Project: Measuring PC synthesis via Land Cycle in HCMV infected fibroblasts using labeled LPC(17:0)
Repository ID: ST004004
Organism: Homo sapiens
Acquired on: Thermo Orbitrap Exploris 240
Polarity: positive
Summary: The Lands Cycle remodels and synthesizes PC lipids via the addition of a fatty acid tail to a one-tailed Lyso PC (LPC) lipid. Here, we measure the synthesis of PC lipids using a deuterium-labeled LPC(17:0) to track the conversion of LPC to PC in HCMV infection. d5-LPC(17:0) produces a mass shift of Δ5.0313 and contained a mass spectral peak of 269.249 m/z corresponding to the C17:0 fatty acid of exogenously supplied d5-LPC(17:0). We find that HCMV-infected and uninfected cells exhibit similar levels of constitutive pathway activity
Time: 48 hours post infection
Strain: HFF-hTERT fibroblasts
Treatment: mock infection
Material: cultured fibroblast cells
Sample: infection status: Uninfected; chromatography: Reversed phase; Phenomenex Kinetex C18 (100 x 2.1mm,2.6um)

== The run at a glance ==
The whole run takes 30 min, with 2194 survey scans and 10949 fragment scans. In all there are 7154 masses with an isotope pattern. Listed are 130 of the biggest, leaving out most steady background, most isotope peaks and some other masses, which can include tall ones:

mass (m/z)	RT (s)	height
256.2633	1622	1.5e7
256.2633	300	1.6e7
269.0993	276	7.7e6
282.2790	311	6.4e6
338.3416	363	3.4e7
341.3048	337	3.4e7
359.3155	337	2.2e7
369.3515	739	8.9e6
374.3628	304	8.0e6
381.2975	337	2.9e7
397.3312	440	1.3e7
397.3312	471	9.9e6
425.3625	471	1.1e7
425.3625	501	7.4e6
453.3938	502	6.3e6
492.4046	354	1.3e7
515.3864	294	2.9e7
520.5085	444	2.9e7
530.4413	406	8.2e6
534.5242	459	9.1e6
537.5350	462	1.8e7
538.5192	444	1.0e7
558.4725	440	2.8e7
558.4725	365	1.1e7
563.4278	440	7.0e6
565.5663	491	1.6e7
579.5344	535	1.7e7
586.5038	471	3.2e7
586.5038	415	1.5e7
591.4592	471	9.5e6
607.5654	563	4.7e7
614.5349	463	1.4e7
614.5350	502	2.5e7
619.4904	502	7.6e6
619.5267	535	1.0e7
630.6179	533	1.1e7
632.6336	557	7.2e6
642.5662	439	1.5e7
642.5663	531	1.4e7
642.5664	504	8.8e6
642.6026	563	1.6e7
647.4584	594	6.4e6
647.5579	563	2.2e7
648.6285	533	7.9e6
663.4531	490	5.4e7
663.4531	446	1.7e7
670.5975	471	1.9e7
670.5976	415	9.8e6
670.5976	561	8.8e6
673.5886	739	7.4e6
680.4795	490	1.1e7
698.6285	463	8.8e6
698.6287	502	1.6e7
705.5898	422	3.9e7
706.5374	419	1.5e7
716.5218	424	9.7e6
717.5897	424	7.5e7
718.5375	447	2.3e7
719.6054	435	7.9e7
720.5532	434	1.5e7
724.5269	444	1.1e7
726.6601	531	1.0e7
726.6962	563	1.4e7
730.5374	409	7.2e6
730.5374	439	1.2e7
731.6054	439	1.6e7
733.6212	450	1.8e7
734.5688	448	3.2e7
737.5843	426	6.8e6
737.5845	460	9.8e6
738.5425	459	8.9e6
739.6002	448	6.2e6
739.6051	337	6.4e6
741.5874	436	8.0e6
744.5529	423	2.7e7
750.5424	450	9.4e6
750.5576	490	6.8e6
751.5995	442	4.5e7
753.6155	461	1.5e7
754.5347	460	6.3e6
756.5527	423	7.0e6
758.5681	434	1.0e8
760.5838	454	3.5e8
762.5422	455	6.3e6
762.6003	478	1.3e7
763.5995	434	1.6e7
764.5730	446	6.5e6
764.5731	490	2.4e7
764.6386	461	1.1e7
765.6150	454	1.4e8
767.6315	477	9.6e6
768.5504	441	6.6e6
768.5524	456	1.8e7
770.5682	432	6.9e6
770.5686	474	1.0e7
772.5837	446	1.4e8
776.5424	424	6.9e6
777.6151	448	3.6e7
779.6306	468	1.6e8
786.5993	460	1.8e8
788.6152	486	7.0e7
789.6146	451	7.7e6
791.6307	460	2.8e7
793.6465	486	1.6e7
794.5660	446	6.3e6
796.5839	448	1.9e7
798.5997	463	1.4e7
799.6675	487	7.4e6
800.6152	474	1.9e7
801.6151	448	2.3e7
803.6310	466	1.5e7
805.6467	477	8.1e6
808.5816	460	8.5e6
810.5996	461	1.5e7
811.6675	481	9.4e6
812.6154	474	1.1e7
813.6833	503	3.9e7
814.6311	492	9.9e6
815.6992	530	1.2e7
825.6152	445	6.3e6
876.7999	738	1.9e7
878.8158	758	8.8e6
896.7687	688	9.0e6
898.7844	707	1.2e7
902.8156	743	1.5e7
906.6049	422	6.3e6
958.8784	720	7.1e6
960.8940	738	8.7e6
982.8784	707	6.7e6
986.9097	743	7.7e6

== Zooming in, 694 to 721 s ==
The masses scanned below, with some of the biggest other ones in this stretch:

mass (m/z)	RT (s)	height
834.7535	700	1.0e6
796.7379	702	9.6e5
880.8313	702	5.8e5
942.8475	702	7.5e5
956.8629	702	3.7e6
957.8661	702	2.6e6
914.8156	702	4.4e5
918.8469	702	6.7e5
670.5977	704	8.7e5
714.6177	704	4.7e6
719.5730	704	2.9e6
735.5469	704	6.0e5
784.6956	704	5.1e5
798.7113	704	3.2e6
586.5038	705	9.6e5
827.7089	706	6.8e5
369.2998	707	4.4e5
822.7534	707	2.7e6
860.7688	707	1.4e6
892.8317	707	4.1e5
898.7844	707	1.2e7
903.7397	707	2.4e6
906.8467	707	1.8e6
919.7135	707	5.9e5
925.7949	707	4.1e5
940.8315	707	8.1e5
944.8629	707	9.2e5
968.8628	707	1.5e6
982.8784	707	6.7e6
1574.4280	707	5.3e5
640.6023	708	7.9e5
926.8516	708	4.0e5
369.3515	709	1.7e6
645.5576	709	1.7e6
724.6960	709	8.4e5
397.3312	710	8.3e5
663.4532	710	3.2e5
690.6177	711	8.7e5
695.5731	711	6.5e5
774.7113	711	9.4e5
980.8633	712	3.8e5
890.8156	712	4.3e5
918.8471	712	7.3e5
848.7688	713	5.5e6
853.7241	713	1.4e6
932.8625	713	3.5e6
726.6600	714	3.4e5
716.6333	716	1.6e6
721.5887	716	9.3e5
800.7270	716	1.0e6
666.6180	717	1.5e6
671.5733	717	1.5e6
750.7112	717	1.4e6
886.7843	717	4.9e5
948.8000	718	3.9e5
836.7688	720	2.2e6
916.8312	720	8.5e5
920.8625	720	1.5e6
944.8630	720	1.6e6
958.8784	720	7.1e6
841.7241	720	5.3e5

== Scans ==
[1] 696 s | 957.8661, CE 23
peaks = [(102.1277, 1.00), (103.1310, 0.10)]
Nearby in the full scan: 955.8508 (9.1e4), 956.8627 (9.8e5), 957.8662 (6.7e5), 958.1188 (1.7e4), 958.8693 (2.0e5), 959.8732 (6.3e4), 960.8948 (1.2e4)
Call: Composition C61H114NO6+; not identified further. (p = 0.94) Likely class: Glycerolipids. What was isolated is the M+1 isotope of that ion.

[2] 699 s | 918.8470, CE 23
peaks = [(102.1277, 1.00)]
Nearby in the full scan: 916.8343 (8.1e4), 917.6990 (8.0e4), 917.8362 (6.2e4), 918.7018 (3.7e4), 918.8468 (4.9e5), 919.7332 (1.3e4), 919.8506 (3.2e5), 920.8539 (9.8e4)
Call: Composition C58H112NO6+; not identified further. (p = 0.93) Likely class: Glycerolipids.

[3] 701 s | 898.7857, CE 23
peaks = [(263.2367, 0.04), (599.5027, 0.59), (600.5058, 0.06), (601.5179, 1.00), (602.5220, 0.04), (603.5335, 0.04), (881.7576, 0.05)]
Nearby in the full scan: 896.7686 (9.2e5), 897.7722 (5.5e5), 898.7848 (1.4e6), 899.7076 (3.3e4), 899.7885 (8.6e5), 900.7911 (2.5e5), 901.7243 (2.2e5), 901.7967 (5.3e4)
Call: triacylglycerol; TG 54:5; C57H100O6; [M+NH4]+.
Annotated peaks:
- 263.2367: C18H31O+
- 599.5027: C39H67O4+
- 601.5179: C39H69O4+
- 603.5335: C39H71O4+
- 881.7576: C57H101O6+ (NH3 lost)

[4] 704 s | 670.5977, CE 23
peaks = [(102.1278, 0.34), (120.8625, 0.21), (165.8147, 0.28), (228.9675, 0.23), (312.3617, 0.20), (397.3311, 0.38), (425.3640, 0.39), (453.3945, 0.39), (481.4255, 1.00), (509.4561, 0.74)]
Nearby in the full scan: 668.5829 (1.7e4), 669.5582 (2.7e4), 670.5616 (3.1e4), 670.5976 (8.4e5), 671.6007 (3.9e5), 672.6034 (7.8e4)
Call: Composition C40H80NO6+; not identified further. (p = 0.99). Likely class: Glycerolipids.
Annotated peaks:
- 312.3617: C21H46N+
- 397.3311: C24H45O4+
- 453.3945: C28H53O4+
- 481.4255: C30H57O4+
- 509.4561: C32H61O4+

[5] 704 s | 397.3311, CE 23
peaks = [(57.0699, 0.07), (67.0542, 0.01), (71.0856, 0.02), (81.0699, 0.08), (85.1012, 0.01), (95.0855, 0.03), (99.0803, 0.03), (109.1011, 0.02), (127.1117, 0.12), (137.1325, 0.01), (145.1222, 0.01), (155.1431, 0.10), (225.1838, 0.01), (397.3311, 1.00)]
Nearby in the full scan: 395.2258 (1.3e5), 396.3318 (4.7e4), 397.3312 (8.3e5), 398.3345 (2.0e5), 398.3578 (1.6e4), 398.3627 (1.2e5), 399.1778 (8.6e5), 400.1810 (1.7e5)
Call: Composition C24H45O4+; not identified further. May be an in-source fragment. (p = 0.99).
Annotated peaks:
- 57.0699: C4H9+
- 67.0542: C5H7+
- 71.0856: C5H11+
- 81.0699: C6H9+
- 85.1012: C6H13+
- 95.0855: C7H11+
- 99.0803: C6H11O+
- 109.1011: C8H13+
- 127.1117: C8H15O+
- 137.1325: C10H17+
- 145.1222: C8H17O2+
- 155.1431: C10H19O+
- 397.3311: C24H45O4+ precursor

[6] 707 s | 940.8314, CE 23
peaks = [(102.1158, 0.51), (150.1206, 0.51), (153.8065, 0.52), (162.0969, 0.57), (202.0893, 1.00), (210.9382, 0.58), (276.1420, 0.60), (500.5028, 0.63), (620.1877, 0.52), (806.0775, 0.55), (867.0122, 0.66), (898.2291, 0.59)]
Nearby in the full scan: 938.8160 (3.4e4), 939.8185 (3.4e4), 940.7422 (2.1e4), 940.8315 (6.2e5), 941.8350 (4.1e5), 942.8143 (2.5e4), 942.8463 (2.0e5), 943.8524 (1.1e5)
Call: Best ion formula, uncertain: C60H110NO6+.

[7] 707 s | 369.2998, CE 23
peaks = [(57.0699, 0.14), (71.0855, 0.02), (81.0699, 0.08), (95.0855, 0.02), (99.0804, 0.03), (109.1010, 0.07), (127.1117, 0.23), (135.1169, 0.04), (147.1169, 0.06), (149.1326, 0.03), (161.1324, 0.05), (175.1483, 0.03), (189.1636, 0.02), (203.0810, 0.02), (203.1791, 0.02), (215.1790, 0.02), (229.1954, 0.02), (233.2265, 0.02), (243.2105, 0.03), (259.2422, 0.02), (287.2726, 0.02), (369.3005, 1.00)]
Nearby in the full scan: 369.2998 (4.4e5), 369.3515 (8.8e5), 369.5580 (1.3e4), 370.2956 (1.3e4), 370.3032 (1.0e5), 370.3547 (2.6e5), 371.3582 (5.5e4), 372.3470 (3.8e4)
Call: Best ion formula, uncertain: C22H41O4+. May be an in-source fragment. (p = 0.87) The spectrum may be mixed.
Annotated peaks:
- 57.0699: C4H9+
- 71.0855: C5H11+
- 81.0699: C6H9+
- 95.0855: C7H11+
- 99.0804: C6H11O+
- 109.1010: C8H13+
- 127.1117: C8H15O+
- 135.1169: C10H15+
- 147.1169: C11H15+
- 149.1326: C11H17+
- 161.1324: C12H17+
- 175.1483: C13H19+
- 189.1636: C14H21+
- 233.2265: C17H29+
- 259.2422: C19H31+
- 287.2726: C21H35+
- 369.3005: C22H41O4+ precursor

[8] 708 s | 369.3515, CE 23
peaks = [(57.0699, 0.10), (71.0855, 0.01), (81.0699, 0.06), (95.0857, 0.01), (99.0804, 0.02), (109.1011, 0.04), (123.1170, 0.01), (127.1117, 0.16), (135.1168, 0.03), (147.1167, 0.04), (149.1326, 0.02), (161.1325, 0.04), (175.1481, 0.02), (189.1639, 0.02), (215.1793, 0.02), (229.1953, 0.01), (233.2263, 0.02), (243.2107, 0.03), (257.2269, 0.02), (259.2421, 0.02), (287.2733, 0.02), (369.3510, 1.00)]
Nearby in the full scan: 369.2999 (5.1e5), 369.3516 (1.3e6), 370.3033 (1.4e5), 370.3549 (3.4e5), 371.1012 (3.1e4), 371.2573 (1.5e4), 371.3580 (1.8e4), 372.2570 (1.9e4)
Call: Composition C27H45+; not identified further. (p = 1.00).
Annotated peaks:
- 57.0699: C4H9+
- 71.0855: C5H11+
- 81.0699: C6H9+
- 95.0857: C7H11+
- 109.1011: C8H13+
- 123.1170: C9H15+
- 135.1168: C10H15+
- 147.1167: C11H15+
- 149.1326: C11H17+
- 161.1325: C12H17+
- 175.1481: C13H19+
- 189.1639: C14H21+
- 215.1793: C16H23+
- 229.1953: C17H25+
- 233.2263: C17H29+
- 243.2107: C18H27+
- 257.2269: C19H29+
- 259.2421: C19H31+
- 287.2733: C21H35+ (C6H10 lost)
- 369.3510: C27H45+ precursor

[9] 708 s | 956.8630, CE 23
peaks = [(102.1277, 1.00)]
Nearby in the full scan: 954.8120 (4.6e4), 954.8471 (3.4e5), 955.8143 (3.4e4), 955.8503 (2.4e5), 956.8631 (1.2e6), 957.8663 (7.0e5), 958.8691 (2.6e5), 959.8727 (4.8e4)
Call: Best ion formula, uncertain: C61H114NO6+. (p = 0.82)

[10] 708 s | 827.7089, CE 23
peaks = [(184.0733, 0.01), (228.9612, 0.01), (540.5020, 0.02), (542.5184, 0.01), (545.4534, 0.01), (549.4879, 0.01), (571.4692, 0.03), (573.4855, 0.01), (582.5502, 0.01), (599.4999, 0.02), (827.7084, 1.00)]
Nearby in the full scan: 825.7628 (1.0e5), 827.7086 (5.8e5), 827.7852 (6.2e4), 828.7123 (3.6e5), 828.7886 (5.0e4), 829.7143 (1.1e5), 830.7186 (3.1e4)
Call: Likely formula C51H96O6 ([M+Na]+, ion C51H96NaO6+). This scan alone may not settle the call. (p = 0.76).
Annotated peaks:
- 545.4534: C33H62NaO4+
- 549.4879: C35H65O4+
- 571.4692: C35H64NaO4+
- 573.4855: C35H66NaO4+
- 599.4999: C37H68NaO4+
- 827.7084: C51H96NaO6+ precursor

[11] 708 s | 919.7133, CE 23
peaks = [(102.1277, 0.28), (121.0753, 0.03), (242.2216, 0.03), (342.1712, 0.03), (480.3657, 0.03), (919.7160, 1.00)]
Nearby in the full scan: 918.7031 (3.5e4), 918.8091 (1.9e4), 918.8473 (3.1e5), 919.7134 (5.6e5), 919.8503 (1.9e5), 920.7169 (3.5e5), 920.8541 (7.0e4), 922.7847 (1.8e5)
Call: Appears at about the same time as scan 3, and together they fit one molecule, C57H100O6, as [M+NH4]+ there and [M+K]+ here. So this ion is probably C57H100KO6+.

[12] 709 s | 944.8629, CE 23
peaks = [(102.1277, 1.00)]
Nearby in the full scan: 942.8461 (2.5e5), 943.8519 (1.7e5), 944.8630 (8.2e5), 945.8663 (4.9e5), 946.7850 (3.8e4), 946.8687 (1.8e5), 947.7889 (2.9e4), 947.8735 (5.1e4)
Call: Best ion formula, uncertain: C60H114NO6+. This scan alone may not settle the call. (p = 0.84)

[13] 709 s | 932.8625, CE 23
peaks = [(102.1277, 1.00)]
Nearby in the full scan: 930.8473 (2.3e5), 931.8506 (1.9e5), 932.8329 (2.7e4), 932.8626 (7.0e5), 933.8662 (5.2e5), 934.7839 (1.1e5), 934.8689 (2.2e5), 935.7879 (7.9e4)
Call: Best ion formula, uncertain: C59H114NO6+. (p = 0.82)

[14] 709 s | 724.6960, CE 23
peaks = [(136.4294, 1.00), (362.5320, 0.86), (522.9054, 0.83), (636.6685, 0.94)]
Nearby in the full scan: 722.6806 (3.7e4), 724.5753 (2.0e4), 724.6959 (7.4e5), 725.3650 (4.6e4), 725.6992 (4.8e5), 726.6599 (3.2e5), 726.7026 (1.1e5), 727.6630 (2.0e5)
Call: Best ion formula, uncertain: C49H90NO2+. This scan alone may not settle the call. Some main peaks are unassigned, so the spectrum may be mixed.

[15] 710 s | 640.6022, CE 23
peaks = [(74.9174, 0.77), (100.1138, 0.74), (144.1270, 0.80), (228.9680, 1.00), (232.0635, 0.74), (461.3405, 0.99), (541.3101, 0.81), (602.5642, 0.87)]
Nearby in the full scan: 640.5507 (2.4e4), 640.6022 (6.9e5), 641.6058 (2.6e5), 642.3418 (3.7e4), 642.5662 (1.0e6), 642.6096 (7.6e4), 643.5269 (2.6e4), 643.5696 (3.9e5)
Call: Best ion formula, uncertain: C43H78NO2+. This scan alone may not settle the call. Some main peaks are unassigned, so the spectrum may be mixed.

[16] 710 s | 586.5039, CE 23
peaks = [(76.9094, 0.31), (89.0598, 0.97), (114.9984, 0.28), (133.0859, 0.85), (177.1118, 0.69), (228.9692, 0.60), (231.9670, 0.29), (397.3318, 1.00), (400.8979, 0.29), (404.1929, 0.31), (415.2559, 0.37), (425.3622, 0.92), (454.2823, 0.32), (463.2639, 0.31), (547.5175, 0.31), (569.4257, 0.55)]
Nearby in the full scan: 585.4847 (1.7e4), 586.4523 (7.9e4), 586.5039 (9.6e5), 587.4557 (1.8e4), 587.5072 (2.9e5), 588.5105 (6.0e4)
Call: Best ion formula, uncertain: C34H68NO6+.
Annotated peaks:
- 397.3318: C24H45O4+
- 425.3622: C26H49O4+

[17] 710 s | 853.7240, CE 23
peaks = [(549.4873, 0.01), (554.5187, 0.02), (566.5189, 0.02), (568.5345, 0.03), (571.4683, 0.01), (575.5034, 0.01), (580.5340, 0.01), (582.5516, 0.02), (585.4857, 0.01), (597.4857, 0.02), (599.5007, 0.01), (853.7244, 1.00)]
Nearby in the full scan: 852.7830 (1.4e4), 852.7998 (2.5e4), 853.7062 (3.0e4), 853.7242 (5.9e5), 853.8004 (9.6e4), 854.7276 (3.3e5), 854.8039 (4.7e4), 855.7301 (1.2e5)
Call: Composition C53H98NaO6+; not identified further. This ion alone may not settle the call.

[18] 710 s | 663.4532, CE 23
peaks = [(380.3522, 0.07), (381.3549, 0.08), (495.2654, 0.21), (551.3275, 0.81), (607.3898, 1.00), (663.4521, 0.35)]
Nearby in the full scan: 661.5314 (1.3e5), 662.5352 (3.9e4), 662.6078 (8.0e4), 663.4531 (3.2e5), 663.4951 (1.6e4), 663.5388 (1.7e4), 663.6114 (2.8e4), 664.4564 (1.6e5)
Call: [M+H]+ of C42H63O4P, probably Tris(2,4-di-tert-butylphenyl)phosphate, CC(C)(C)c1ccc(OP(=O)(Oc2ccc(C(C)(C)C)cc2C(C)(C)C)Oc2ccc(C(C)(C)C)cc2C(C)(C)C)c(C(C)(C)C)c1. (p = 0.78). Likely class: Organic phosphoric acids and derivatives.
Annotated peaks:
- 495.2654: C30H40O4P+
- 551.3275: C34H48O4P+
- 607.3898: C38H56O4P+ (C4H8 lost)
- 663.4521: C42H64O4P+ precursor
Chance of each structure for C42H63O4P [M+H]+:
- Tris(2,4-di-tert-butylphenyl)phosphate, CC(C)(C)c1ccc(OP(=O)(Oc2ccc(C(C)(C)C)cc2C(C)(C)C)Oc2ccc(C(C)(C)C)cc2C(C)(C)C)c(C(C)(C)C)c1 (0.78)
- not listed (0.22)

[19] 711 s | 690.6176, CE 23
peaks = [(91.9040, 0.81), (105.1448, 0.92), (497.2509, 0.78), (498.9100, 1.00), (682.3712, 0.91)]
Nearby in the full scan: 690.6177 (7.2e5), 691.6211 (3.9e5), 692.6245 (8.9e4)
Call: Best ion formula, uncertain: C47H80NO2+. This scan alone may not settle the call. Some main peaks are unassigned, so the spectrum may be mixed.

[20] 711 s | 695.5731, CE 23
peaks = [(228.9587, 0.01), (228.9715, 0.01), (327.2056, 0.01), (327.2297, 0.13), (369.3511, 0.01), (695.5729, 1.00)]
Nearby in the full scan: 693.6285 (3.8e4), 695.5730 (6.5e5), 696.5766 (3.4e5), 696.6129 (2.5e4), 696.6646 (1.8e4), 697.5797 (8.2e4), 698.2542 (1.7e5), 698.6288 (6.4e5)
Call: Probably CE 20:4, C47H76O2, as [M+Na]+. This ion alone may not settle the call. (p = 0.76).
Annotated peaks:
- 327.2297: C20H32NaO2+
- 369.3511: C27H45+
- 695.5729: C47H76NaO2+ precursor

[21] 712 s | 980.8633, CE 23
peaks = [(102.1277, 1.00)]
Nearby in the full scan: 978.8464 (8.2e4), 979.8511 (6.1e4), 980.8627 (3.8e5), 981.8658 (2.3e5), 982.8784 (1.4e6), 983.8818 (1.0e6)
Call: Best ion formula, uncertain: C63H114NO6+. (p = 0.82)

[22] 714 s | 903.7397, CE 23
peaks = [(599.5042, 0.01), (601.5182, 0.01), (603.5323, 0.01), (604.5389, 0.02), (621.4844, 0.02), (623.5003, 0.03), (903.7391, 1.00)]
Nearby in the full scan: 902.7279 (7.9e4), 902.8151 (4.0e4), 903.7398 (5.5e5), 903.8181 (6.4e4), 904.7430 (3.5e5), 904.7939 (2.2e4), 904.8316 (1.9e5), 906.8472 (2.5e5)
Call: This mass peaks at the same time as that of scan 3, and together they fit one molecule, C57H100O6, as [M+NH4]+ there and [M+Na]+ here. So this ion is probably C57H100NaO6+.
Annotated peaks:
- 599.5042: C39H67O4+
- 603.5323: C37H72NaO4+
- 621.4844: C39H66NaO4+
- 623.5003: C39H68NaO4+
- 903.7391: C57H100NaO6+ precursor

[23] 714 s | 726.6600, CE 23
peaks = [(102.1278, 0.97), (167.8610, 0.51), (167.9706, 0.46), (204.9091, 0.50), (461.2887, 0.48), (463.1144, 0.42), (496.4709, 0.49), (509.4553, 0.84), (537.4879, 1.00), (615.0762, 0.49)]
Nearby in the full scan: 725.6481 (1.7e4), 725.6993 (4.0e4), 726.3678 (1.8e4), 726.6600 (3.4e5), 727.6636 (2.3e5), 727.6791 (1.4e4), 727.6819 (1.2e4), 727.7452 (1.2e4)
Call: Composition C44H88NO6+; not identified further. (p = 0.94).
Annotated peaks:
- 496.4709: C31H62NO3+
- 509.4553: C32H61O4+
- 537.4879: C34H65O4+

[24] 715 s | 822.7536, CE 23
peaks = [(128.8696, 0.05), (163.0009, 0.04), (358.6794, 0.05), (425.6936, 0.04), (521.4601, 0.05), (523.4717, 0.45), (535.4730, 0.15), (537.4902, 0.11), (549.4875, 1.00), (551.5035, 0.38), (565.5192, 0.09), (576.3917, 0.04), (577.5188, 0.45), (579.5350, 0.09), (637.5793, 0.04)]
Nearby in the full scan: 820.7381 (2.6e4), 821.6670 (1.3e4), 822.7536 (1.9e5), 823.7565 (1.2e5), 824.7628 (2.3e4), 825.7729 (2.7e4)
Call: Comes out with scan 10, and the two masses fit one molecule, C51H96O6, as [M+Na]+ there and [M+NH4]+ here. triacylglycerol; TG 48:1; C51H96O6; [M+NH4]+. Sum composition; the individual chains are not resolved.
Annotated peaks:
- 523.4717: C33H63O4+
- 535.4730: C34H63O4+
- 549.4875: C35H65O4+
- 551.5035: C35H67O4+
- 565.5192: C36H69O4+
- 577.5188: C37H69O4+
- 579.5350: C37H71O4+

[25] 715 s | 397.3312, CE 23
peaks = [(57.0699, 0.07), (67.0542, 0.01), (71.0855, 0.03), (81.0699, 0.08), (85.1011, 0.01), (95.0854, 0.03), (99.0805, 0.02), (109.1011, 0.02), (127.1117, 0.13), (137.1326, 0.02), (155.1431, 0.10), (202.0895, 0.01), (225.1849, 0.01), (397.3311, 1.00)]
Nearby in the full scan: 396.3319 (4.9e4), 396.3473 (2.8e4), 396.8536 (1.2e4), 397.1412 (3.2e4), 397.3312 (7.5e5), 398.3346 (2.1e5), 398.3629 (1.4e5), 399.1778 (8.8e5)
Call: Composition C24H45O4+; not identified further. May be an in-source fragment. (p = 0.99).
Annotated peaks:
- 57.0699: C4H9+
- 67.0542: C5H7+
- 71.0855: C5H11+
- 81.0699: C6H9+
- 85.1011: C6H13+
- 95.0854: C7H11+
- 99.0805: C6H11O+
- 109.1011: C8H13+
- 127.1117: C8H15O+
- 137.1326: C10H17+
- 155.1431: C10H19O+
- 225.1849: C14H25O2+
- 397.3311: C24H45O4+ precursor

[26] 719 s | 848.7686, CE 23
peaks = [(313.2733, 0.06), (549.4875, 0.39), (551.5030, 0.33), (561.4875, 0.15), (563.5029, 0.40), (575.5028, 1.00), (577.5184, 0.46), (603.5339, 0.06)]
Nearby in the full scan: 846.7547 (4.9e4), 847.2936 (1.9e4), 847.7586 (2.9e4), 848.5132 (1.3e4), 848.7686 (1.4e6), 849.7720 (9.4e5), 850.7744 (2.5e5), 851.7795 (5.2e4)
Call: [M+NH4]+ of TG 50:2, C53H98O6 (rule-based lipid annotation).
Annotated peaks:
- 313.2733: C19H37O3+
- 549.4875: C35H65O4+
- 551.5030: C35H67O4+
- 561.4875: C36H65O4+
- 563.5029: C36H67O4+
- 575.5028: C37H67O4+
- 577.5184: C37H69O4+
- 603.5339: C39H71O4+

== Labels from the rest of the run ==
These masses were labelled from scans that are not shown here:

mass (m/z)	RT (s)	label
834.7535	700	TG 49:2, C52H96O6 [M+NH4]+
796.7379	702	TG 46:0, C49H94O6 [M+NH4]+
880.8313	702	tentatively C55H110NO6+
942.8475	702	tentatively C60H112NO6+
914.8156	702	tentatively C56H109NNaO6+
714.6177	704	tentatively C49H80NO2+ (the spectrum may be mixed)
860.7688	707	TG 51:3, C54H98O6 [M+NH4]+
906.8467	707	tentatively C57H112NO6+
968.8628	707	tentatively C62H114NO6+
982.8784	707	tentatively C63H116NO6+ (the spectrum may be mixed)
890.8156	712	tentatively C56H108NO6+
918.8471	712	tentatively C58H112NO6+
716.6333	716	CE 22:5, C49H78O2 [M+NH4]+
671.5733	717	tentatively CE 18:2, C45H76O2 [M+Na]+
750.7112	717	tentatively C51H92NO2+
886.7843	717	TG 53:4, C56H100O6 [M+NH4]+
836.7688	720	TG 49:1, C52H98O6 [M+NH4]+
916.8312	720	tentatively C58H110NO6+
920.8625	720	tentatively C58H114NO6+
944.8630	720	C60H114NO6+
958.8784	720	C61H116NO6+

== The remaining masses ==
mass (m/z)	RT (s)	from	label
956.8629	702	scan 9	tentatively C61H114NO6+
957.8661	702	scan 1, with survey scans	probably an isotope peak of 956.8629
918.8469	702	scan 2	C58H112NO6+
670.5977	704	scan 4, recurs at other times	C40H80NO6+ (perhaps background, or a peak's tail)
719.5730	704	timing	probably [M+Na]+ of the molecule that gives 714.6177 (tentatively C49H76O2)
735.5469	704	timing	probably [M+K]+ of the molecule that gives 714.6177 (tentatively C49H76O2)
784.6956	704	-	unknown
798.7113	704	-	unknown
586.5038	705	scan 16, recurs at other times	tentatively C34H68NO6+ (perhaps background, or a peak's tail)
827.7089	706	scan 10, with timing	probably [M+Na]+ of the molecule that gives 822.7534 (TG 48:1)
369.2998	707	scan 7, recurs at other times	tentatively C22H41O4+ (the spectrum may be mixed) (perhaps background, or a peak's tail)
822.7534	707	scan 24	TG 48:1, C51H96O6 [M+NH4]+
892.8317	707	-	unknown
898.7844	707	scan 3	TG 54:5, C57H100O6 [M+NH4]+
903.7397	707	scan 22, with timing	probably [M+Na]+ of the molecule that gives 898.7844 (TG 54:5)
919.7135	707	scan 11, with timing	probably [M+K]+ of the molecule that gives 898.7844 (TG 54:5)
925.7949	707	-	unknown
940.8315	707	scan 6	tentatively C60H110NO6+
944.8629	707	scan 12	tentatively C60H114NO6+
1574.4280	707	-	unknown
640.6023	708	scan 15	tentatively C43H78NO2+ (the spectrum may be mixed)
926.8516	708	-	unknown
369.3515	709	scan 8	C27H45+
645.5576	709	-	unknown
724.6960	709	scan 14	tentatively C49H90NO2+ (the spectrum may be mixed)
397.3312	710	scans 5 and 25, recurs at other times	C24H45O4+ (perhaps background, or a peak's tail)
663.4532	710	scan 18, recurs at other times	likely Tris(2,4-di-tert-butylphenyl)phosphate, C42H63O4P [M+H]+, usually a lab contaminant (perhaps background, or a peak's tail)
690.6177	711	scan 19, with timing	probably [M+NH4]+ of the molecule that gives 695.5731 (likely CE 20:4)
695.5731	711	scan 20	likely CE 20:4, C47H76O2 [M+Na]+
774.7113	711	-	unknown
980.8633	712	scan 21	tentatively C63H114NO6+
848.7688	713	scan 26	TG 50:2, C53H98O6 [M+NH4]+
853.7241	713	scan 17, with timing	probably [M+Na]+ of the molecule that gives 848.7688 (TG 50:2)
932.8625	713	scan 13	tentatively C59H114NO6+
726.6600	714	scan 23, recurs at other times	C44H88NO6+ (perhaps background, or a peak's tail)
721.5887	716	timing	probably [M+Na]+ of the molecule that gives 716.6333 (CE 22:5)
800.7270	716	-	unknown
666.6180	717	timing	probably [M+NH4]+ of the molecule that gives 671.5733 (tentatively CE 18:2)
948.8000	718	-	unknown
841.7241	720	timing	probably [M+Na]+ of the molecule that gives 836.7688 (TG 49:1)

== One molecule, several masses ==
- At 704 s, 3 masses probably come from one molecule, C49H76O2: 714.6177 [M+NH4]+, 719.5730 [M+Na]+ and 735.5469 [M+K]+.
- At 707 s, 3 masses probably come from one molecule, TG 54:5 (C57H100O6): 898.7844 [M+NH4]+, 903.7397 [M+Na]+ and 919.7135 [M+K]+.
- At 707 s, 2 masses probably come from one molecule, TG 48:1 (C51H96O6): 822.7534 [M+NH4]+ and 827.7089 [M+Na]+.
- At 711 s, 2 masses probably come from one molecule, likely CE 20:4 (C47H76O2): 695.5731 [M+Na]+ and 690.6177 [M+NH4]+.
- At 713 s, 2 masses probably come from one molecule, TG 50:2 (C53H98O6): 848.7688 [M+NH4]+ and 853.7241 [M+Na]+.
- At 716 s, 2 masses probably come from one molecule, CE 22:5 (C49H78O2): 716.6333 [M+NH4]+ and 721.5887 [M+Na]+.
- At 717 s, 2 masses probably come from one molecule, tentatively CE 18:2 (C45H76O2): 671.5733 [M+Na]+ and 666.6180 [M+NH4]+.
- At 720 s, 2 masses probably come from one molecule, TG 49:1 (C52H98O6): 836.7688 [M+NH4]+ and 841.7241 [M+Na]+.